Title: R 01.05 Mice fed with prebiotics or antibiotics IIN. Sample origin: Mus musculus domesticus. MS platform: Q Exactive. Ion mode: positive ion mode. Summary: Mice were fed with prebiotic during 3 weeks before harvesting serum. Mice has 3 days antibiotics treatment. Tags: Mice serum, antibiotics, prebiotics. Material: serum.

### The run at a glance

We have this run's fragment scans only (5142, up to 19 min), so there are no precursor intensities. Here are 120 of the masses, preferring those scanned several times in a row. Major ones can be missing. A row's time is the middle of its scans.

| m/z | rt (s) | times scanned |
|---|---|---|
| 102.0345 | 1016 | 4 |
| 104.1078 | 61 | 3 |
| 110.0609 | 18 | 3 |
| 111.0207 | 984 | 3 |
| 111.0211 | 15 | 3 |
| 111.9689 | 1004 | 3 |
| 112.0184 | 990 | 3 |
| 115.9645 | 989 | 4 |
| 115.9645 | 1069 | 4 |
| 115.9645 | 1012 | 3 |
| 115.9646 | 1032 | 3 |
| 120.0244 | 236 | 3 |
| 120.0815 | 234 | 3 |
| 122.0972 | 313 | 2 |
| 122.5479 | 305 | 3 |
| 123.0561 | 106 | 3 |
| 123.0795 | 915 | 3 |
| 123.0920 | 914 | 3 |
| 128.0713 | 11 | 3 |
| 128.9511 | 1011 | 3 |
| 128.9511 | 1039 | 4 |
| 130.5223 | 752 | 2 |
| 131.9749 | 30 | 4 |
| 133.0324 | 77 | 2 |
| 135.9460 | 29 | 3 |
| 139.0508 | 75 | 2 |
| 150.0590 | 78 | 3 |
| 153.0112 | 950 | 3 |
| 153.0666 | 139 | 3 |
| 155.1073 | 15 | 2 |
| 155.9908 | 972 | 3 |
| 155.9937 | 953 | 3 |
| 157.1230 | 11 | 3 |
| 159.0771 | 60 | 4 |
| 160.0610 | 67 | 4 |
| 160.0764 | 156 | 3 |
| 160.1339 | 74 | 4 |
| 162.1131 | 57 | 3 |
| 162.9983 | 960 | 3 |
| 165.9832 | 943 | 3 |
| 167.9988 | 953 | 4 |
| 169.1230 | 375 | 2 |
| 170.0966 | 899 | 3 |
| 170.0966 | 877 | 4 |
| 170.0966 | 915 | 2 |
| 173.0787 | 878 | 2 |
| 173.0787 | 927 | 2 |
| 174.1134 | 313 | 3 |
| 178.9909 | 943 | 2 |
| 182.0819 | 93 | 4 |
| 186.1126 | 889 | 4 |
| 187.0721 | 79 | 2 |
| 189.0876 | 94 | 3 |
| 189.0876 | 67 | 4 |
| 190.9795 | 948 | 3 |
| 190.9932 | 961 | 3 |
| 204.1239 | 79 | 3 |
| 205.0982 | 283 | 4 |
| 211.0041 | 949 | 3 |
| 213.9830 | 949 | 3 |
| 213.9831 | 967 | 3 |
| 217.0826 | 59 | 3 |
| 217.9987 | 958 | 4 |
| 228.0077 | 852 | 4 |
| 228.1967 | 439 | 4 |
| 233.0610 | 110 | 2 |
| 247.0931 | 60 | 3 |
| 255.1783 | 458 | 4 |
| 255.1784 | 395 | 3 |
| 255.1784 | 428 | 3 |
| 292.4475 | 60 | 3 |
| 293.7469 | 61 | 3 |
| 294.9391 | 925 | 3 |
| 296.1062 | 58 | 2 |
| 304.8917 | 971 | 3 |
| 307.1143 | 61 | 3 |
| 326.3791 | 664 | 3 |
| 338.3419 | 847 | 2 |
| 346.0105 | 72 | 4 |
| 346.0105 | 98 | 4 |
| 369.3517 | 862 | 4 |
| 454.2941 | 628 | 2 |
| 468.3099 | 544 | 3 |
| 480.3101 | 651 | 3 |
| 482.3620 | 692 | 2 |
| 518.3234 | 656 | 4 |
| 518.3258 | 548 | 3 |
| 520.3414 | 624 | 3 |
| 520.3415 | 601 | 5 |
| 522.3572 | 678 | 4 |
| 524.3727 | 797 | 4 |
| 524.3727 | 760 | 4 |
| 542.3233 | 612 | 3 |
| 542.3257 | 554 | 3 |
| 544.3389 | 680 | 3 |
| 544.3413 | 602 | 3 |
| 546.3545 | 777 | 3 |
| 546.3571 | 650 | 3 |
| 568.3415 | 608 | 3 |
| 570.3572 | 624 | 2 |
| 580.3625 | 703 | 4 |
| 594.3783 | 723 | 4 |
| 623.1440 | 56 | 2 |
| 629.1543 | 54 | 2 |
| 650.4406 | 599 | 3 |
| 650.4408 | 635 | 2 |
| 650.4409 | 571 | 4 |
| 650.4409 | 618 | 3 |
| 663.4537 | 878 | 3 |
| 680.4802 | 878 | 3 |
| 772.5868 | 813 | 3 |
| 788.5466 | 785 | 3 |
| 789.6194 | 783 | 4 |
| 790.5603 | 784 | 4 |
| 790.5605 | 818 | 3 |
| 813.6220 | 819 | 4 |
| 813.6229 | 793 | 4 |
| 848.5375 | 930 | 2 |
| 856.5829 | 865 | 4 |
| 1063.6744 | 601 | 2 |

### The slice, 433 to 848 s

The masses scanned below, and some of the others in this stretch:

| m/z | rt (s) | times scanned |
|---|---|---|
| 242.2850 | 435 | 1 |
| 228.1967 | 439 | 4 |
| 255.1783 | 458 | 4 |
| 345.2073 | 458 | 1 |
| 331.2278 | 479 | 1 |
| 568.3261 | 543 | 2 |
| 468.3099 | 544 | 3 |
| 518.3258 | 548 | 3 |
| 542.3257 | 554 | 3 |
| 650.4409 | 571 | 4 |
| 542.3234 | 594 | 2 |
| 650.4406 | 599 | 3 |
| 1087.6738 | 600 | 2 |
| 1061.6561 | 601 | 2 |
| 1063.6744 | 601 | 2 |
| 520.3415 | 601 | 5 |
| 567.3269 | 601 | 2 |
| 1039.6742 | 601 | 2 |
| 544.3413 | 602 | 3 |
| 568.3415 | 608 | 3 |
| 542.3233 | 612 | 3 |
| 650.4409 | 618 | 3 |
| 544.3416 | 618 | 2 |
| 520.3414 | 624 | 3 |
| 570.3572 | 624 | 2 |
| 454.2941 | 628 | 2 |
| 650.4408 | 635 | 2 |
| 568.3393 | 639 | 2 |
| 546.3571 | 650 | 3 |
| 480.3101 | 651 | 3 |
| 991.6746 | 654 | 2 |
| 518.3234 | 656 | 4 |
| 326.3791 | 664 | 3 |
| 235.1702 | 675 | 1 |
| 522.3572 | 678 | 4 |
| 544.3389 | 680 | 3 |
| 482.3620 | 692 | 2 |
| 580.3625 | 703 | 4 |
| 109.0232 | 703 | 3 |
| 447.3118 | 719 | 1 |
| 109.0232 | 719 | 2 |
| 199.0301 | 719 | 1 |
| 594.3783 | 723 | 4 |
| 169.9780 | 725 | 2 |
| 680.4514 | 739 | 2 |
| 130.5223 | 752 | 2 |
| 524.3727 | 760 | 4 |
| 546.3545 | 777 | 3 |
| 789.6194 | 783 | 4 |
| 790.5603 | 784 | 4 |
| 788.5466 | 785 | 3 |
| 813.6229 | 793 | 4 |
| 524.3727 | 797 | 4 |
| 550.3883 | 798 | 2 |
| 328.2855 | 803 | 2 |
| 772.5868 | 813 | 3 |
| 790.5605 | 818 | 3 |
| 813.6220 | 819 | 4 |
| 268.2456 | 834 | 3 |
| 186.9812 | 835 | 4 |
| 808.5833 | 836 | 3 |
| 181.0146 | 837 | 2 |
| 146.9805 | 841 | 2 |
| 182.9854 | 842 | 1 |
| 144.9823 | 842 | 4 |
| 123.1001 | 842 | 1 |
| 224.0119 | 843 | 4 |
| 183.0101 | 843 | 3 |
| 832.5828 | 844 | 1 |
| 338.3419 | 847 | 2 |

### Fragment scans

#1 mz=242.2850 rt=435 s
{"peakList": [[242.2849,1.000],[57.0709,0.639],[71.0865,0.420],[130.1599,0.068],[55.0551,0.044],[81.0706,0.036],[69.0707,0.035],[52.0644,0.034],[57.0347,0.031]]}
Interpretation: Composition C16H36N+; not identified further. Estimated probability 1.00.
Annotated peaks:
- 242.2849 C16H36N+ precursor
- 130.1599 C8H20N+
- 71.0865 C5H11+
- 69.0707 C5H9+
- 57.0709 C4H9+
- 55.0551 C4H7+

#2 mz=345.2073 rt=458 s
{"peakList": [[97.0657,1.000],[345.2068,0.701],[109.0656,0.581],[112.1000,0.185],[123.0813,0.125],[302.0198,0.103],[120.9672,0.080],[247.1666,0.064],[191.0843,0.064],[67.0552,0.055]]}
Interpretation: Ion C21H29O4+, likely [M+H]+ of C21H28O4; structure open. Estimated probability 0.90.
Annotated peaks:
- 345.2068 C21H29O4+ precursor
- 123.0813 C8H11O+
- 109.0656 C7H9O+
- 97.0657 C6H9O+
- 67.0552 C5H7+
Possible structures for C21H28O4 [M+H]+ (probability):
- CC12CCC(=O)C=C1CCC1C2CCC2(C=O)C(C(=O)CO)CCC12, p=10%
- CC(=O)OC1C(=O)CC2C3CCC4=CC(=O)CCC4(C)C3CCC12C, p=8%
- CC12CCC(=O)C=C1CCC1C2CCC2(C)C(C(=O)C(=O)O)CCC12, p=8%
- CC12CCC(=O)C=C1CCC1C2CCC2(C)C1CC1OC12C(=O)CO, p=7%
- CC12CCC(=O)C=C1CCC1C2CCC2(C)C1CC1OCC(=O)C12O, p=5%
- other, p=62%

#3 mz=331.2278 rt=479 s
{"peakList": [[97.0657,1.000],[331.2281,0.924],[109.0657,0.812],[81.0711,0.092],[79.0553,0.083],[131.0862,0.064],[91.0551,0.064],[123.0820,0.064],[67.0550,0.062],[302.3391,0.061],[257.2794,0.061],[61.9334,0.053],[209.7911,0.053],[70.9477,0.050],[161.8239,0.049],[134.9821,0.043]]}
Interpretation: Tentative: 21-hydroxyprogesterone64-85-7 (C21H30O3, [M+H]+), CC12CCC(=O)C=C1CCC1C2CCC2(C)C(C(=O)CO)CCC12, or a close isomer. Ambiguous: testosterone acetate (CC(=O)OC1CCC2C3CCC4=CC(=O)CCC4(C)C3CCC12C) fits too.
Annotated peaks:
- 331.2281 C21H31O3+ precursor
- 131.0862 C10H11+
- 123.0820 C8H11O+
- 109.0657 C7H9O+
- 97.0657 C6H9O+
- 91.0551 C7H7+
- 81.0711 C6H9+
- 79.0553 C6H7+
- 67.0550 C5H7+

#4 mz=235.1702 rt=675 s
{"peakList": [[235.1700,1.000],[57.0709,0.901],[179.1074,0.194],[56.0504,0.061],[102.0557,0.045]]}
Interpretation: Ion C15H23O2+, likely [M+H]+ of C15H22O2; structure open. Estimated probability 0.95.
Annotated peaks:
- 235.1700 C15H23O2+ precursor
- 179.1074 C11H15O2+ (C4H8 lost)
- 57.0709 C4H9+
Possible structures for C15H22O2 [M+H]+ (probability):
- 3,5-Ditert-butyl-4-hydroxybenzaldehyde, CC(C)(C)c1cc(C=O)cc(C(C)(C)C)c1O, p=46%
- 3,5-Di-tert-butylsalicylaldehyde, CC(C)(C)c1cc(C=O)c(O)c(C(C)(C)C)c1, p=6%
- other, p=48%

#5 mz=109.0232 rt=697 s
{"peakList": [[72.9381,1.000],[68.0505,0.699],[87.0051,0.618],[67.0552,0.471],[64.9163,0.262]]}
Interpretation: Likely inorganic or metal-containing ion. A better scan would help confirm this. Estimated probability 0.78.

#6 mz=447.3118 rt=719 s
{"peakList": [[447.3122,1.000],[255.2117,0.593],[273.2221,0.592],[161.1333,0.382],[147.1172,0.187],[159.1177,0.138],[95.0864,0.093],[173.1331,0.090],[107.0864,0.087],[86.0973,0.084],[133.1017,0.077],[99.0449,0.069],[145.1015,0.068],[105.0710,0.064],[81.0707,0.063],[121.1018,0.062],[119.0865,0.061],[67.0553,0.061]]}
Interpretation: Precursor ion composition C27H43O5+; no structure assigned.
Annotated peaks:
- 447.3122 C27H43O5+ precursor
- 273.2221 C19H29O+
- 255.2117 C19H27+
- 173.1331 C13H17+
- 161.1333 C12H17+
- 159.1177 C12H15+
- 147.1172 C11H15+
- 145.1015 C11H13+
- 133.1017 C10H13+
- 121.1018 C9H13+
- 119.0865 C9H11+
- 107.0864 C8H11+
- 105.0710 C8H9+
- 99.0449 C5H7O2+
- 95.0864 C7H11+
- 81.0707 C6H9+
- 67.0553 C5H7+

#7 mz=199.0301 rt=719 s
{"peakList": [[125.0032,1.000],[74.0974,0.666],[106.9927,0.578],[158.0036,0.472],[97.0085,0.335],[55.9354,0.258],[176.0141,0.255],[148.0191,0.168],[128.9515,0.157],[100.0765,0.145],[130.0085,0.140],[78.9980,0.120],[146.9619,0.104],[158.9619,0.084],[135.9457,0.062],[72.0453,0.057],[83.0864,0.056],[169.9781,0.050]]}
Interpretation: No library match. Formula: undetermined. Low-mass fragments fit 72.0453 C3H6NO+.

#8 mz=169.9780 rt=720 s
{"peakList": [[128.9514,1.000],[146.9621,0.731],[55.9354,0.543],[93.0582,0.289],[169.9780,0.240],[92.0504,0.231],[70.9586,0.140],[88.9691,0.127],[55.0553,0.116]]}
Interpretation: Likely inorganic or metal-containing ion. Estimated probability 0.80.

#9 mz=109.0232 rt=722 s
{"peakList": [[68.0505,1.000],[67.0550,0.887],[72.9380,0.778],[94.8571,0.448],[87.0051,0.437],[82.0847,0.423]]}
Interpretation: Likely inorganic or metal-containing ion. A better scan would help confirm this. Estimated probability 0.78.

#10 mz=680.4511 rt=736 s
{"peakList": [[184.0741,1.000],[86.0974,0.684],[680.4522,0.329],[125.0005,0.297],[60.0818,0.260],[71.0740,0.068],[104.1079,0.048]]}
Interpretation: Composition C34H67NO10P+; not identified further. Estimated probability 0.99.
Annotated peaks:
- 680.4522 C34H67NO10P+ precursor
- 184.0741 C5H15NO4P+
- 125.0005 C2H6O4P+
- 104.1079 C5H14NO+
- 86.0974 C5H12N+
- 60.0818 C3H10N+

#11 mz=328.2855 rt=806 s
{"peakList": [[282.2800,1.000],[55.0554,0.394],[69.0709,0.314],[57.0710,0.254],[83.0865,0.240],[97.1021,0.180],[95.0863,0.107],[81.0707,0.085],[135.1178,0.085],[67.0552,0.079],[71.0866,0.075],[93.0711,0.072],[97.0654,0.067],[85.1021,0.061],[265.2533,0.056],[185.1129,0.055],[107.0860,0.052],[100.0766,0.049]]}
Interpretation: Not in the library, but it fragments like *NCC(=O)O with * = one 18:1 alkyl chain offset by +1.9793 = +O -CH2. 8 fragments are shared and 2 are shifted. Formula C19H37NO3, [M+H]+. The scaffold is a hypothesis.
Annotated peaks:
- 282.2800 C18H36NO+ (CH2O2 lost)
- 100.0766 C5H10NO+
- 97.1021 C7H13+
- 85.1021 C6H13+
- 83.0865 C6H11+
- 71.0866 C5H11+
- 69.0709 C5H9+
- 57.0710 C4H9+
- 55.0554 C4H7+

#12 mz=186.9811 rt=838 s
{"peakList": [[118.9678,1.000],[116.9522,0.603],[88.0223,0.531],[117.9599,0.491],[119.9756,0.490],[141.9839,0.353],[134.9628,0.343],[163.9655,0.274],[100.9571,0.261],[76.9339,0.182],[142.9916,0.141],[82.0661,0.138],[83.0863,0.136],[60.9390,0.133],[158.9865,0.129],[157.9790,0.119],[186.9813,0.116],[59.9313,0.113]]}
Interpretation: Likely inorganic or metal-containing ion. Estimated probability 0.80.

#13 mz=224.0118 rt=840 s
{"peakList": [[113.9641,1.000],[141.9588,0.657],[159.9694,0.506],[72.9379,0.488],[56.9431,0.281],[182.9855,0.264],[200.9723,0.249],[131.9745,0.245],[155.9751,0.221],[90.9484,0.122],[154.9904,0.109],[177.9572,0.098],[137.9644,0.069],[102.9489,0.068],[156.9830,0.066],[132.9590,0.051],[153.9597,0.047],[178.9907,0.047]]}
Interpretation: Likely inorganic or metal-containing ion. Estimated probability 0.80.

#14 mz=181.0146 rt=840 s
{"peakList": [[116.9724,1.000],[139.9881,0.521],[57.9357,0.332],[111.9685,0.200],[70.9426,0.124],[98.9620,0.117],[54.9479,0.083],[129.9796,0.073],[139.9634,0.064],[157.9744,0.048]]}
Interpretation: Likely inorganic or metal-containing ion. Estimated probability 0.80.

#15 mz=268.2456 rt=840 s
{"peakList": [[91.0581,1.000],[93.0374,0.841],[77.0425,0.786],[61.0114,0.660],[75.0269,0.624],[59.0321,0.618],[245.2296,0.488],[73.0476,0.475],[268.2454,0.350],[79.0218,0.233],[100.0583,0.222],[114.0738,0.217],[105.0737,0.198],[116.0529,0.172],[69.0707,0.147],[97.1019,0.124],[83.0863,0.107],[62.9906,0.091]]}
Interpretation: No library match. Formula: undetermined.

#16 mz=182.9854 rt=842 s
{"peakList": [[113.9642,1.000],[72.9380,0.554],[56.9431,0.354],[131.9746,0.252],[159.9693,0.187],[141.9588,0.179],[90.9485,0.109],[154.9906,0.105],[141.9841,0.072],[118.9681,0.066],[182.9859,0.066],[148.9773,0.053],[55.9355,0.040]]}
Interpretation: Likely inorganic or metal-containing ion. Estimated probability 0.80.

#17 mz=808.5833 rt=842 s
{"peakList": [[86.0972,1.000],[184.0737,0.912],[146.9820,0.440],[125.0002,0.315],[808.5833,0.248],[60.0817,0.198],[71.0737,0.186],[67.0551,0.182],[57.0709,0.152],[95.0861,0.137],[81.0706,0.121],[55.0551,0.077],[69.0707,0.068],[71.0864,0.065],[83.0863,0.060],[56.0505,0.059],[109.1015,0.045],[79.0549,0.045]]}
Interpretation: Best ion formula, uncertain: C44H84NNaO8P+. Estimated probability 0.52. Likely class: Glycerophospholipids.
Annotated peaks:
- 808.5833 C44H84NNaO8P+ precursor
- 146.9820 C2H5NaO4P+
- 109.1015 C8H13+
- 95.0861 C7H11+
- 86.0972 C5H12N+
- 83.0863 C6H11+
- 81.0706 C6H9+
- 79.0549 C6H7+
- 71.0864 C5H11+
- 69.0707 C5H9+
- 67.0551 C5H7+
- 60.0817 C3H10N+
- 57.0709 C4H9+
- 56.0505 C3H6N+
- 55.0551 C4H7+

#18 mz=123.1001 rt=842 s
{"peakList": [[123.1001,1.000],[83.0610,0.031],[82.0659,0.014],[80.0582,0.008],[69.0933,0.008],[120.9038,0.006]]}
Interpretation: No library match. Formula: undetermined.

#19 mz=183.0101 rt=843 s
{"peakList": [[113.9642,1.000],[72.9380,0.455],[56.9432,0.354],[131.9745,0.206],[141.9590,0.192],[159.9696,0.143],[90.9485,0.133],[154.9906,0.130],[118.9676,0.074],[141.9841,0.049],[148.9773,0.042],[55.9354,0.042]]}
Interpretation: Likely inorganic or metal-containing ion. Estimated probability 0.80.

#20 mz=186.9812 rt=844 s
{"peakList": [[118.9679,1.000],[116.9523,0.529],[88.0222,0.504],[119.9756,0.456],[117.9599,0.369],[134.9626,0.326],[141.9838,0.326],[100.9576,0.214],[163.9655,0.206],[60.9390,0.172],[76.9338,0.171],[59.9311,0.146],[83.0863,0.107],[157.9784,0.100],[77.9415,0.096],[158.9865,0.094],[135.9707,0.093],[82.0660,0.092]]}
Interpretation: Likely inorganic or metal-containing ion. Estimated probability 0.80.

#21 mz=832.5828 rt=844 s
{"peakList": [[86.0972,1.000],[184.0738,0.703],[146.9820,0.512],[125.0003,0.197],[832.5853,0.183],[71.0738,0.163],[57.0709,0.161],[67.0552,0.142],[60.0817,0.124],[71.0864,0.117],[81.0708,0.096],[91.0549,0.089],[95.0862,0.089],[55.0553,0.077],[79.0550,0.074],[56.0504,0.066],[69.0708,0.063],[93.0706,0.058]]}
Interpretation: Best ion formula, uncertain: C46H84NNaO8P+. Estimated probability 0.57. Likely class: Glycerophospholipids.
Annotated peaks:
- 832.5853 C46H84NNaO8P+ precursor
- 146.9820 C2H5NaO4P+
- 95.0862 C7H11+
- 93.0706 C7H9+
- 91.0549 C7H7+
- 86.0972 C5H12N+
- 81.0708 C6H9+
- 79.0550 C6H7+
- 71.0864 C5H11+
- 69.0708 C5H9+
- 67.0552 C5H7+
- 60.0817 C3H10N+
- 57.0709 C4H9+
- 56.0504 C3H6N+
- 55.0553 C4H7+

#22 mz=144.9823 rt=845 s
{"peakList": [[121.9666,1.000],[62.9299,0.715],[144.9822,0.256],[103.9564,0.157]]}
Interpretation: Likely inorganic or metal-containing ion. Estimated probability 0.80.

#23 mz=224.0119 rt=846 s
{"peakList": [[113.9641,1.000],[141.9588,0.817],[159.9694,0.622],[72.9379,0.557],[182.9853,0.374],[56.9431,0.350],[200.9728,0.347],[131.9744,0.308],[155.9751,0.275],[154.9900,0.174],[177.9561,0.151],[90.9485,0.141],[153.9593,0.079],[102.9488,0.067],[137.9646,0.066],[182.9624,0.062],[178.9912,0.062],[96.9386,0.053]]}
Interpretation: Likely inorganic or metal-containing ion. Estimated probability 0.80.

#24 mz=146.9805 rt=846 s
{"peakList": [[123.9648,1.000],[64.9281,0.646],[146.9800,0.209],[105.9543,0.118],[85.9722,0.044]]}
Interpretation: Likely inorganic or metal-containing ion. Estimated probability 0.80.

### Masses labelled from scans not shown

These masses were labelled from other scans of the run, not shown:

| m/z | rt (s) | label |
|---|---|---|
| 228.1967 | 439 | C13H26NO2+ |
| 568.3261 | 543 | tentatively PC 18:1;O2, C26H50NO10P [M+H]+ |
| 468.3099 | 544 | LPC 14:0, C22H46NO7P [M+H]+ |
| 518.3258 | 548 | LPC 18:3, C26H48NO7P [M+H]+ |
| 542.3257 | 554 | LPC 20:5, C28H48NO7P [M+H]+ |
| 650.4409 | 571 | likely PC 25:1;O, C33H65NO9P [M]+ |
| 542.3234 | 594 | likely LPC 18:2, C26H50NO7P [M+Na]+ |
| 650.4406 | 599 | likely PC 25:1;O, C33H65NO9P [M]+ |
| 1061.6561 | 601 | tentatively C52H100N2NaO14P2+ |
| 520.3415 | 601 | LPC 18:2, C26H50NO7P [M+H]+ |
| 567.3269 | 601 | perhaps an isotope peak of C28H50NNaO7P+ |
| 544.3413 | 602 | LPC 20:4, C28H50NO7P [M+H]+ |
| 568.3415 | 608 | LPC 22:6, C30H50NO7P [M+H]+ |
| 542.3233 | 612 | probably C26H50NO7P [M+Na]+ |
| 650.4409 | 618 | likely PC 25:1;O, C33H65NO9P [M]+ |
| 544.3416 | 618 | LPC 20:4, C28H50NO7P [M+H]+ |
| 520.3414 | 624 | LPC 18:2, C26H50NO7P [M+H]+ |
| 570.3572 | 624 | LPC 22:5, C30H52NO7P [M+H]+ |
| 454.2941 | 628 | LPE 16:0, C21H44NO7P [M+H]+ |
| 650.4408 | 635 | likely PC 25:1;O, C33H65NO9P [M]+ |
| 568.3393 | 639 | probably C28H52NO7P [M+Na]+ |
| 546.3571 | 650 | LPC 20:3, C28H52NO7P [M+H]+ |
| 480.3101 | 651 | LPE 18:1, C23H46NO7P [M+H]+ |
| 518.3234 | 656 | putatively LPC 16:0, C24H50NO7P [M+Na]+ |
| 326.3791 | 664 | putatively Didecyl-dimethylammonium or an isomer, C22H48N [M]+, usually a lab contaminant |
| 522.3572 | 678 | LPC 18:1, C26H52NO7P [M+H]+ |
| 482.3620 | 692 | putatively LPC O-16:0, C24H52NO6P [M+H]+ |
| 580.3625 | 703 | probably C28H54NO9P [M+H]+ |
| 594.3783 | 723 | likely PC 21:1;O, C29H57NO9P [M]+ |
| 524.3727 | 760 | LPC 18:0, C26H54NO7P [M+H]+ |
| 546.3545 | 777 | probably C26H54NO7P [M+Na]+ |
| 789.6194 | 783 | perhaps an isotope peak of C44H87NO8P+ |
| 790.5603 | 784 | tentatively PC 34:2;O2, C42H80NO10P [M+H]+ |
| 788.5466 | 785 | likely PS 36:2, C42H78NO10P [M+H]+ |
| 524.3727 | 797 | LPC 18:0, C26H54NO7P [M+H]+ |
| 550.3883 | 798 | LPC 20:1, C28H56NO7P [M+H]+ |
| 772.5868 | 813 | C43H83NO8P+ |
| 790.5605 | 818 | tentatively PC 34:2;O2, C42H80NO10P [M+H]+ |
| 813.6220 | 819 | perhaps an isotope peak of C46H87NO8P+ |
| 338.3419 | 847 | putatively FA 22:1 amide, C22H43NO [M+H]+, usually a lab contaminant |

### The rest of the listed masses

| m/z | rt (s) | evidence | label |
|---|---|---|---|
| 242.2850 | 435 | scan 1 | C16H36N+ |
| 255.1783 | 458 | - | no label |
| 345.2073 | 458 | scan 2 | probably C21H28O4 [M+H]+ |
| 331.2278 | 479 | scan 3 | tentatively 21-hydroxyprogesterone64-85-7 or an isomer, C21H30O3 [M+H]+ |
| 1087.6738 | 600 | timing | probably [2M+H]+ of the molecule that gives 544.3413 (LPC 20:4) |
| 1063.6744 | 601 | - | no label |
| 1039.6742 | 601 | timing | probably [2M+H]+ of the molecule that gives 520.3415 (LPC 18:2) |
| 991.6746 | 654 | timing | probably [2M+H]+ of the molecule that gives 518.3234 (putatively LPC 16:0) |
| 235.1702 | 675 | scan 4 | probably C15H22O2 [M+H]+ |
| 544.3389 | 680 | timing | probably [M+Na]+ of the molecule that gives 522.3572 (LPC 18:1) |
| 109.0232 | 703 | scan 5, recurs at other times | probably an inorganic or metal-containing ion (perhaps background, or a peak's tail) |
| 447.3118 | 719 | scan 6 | C27H43O5+ |
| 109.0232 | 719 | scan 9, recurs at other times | probably an inorganic or metal-containing ion (perhaps background, or a peak's tail) |
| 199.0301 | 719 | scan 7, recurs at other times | no label (perhaps background, or a peak's tail) |
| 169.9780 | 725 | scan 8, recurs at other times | probably an inorganic or metal-containing ion (perhaps background, or a peak's tail) |
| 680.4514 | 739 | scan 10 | C34H67NO10P+ |
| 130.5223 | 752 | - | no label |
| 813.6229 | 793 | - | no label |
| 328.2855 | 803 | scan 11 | probably C19H37NO3 [M+H]+ |
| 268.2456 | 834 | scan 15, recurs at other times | no label (perhaps background, or a peak's tail) |
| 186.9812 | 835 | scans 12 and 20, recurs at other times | probably an inorganic or metal-containing ion (perhaps background, or a peak's tail) |
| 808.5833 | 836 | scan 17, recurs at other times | tentatively C44H84NNaO8P+ (perhaps background, or a peak's tail) |
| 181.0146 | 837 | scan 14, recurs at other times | probably an inorganic or metal-containing ion (perhaps background, or a peak's tail) |
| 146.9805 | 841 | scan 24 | probably an inorganic or metal-containing ion |
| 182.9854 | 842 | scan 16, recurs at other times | probably an inorganic or metal-containing ion (perhaps background, or a peak's tail) |
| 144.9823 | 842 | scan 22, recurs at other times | probably an inorganic or metal-containing ion (perhaps background, or a peak's tail) |
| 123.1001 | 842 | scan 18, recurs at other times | no label (perhaps background, or a peak's tail) |
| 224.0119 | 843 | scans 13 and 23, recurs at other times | probably an inorganic or metal-containing ion (perhaps background, or a peak's tail) |
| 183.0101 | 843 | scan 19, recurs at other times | probably an inorganic or metal-containing ion (perhaps background, or a peak's tail) |
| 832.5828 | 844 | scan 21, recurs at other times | tentatively C46H84NNaO8P+ (perhaps background, or a peak's tail) |

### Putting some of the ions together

- At 601 s, 2 masses probably come from one molecule, LPC 18:2 (C26H50NO7P): 520.3415 [M+H]+ and 1039.6742 [2M+H]+.
- At 602 s, 2 masses probably come from one molecule, LPC 20:4 (C28H50NO7P): 544.3413 [M+H]+ and 1087.6738 [2M+H]+.
- At 656 s, 2 masses probably come from one molecule, putatively LPC 16:0 (C24H50NO7P): 518.3234 [M+Na]+ and 991.6746 [2M+H]+.
- At 678 s, 2 masses probably come from one molecule, LPC 18:1 (C26H52NO7P): 522.3572 [M+H]+ and 544.3389 [M+Na]+.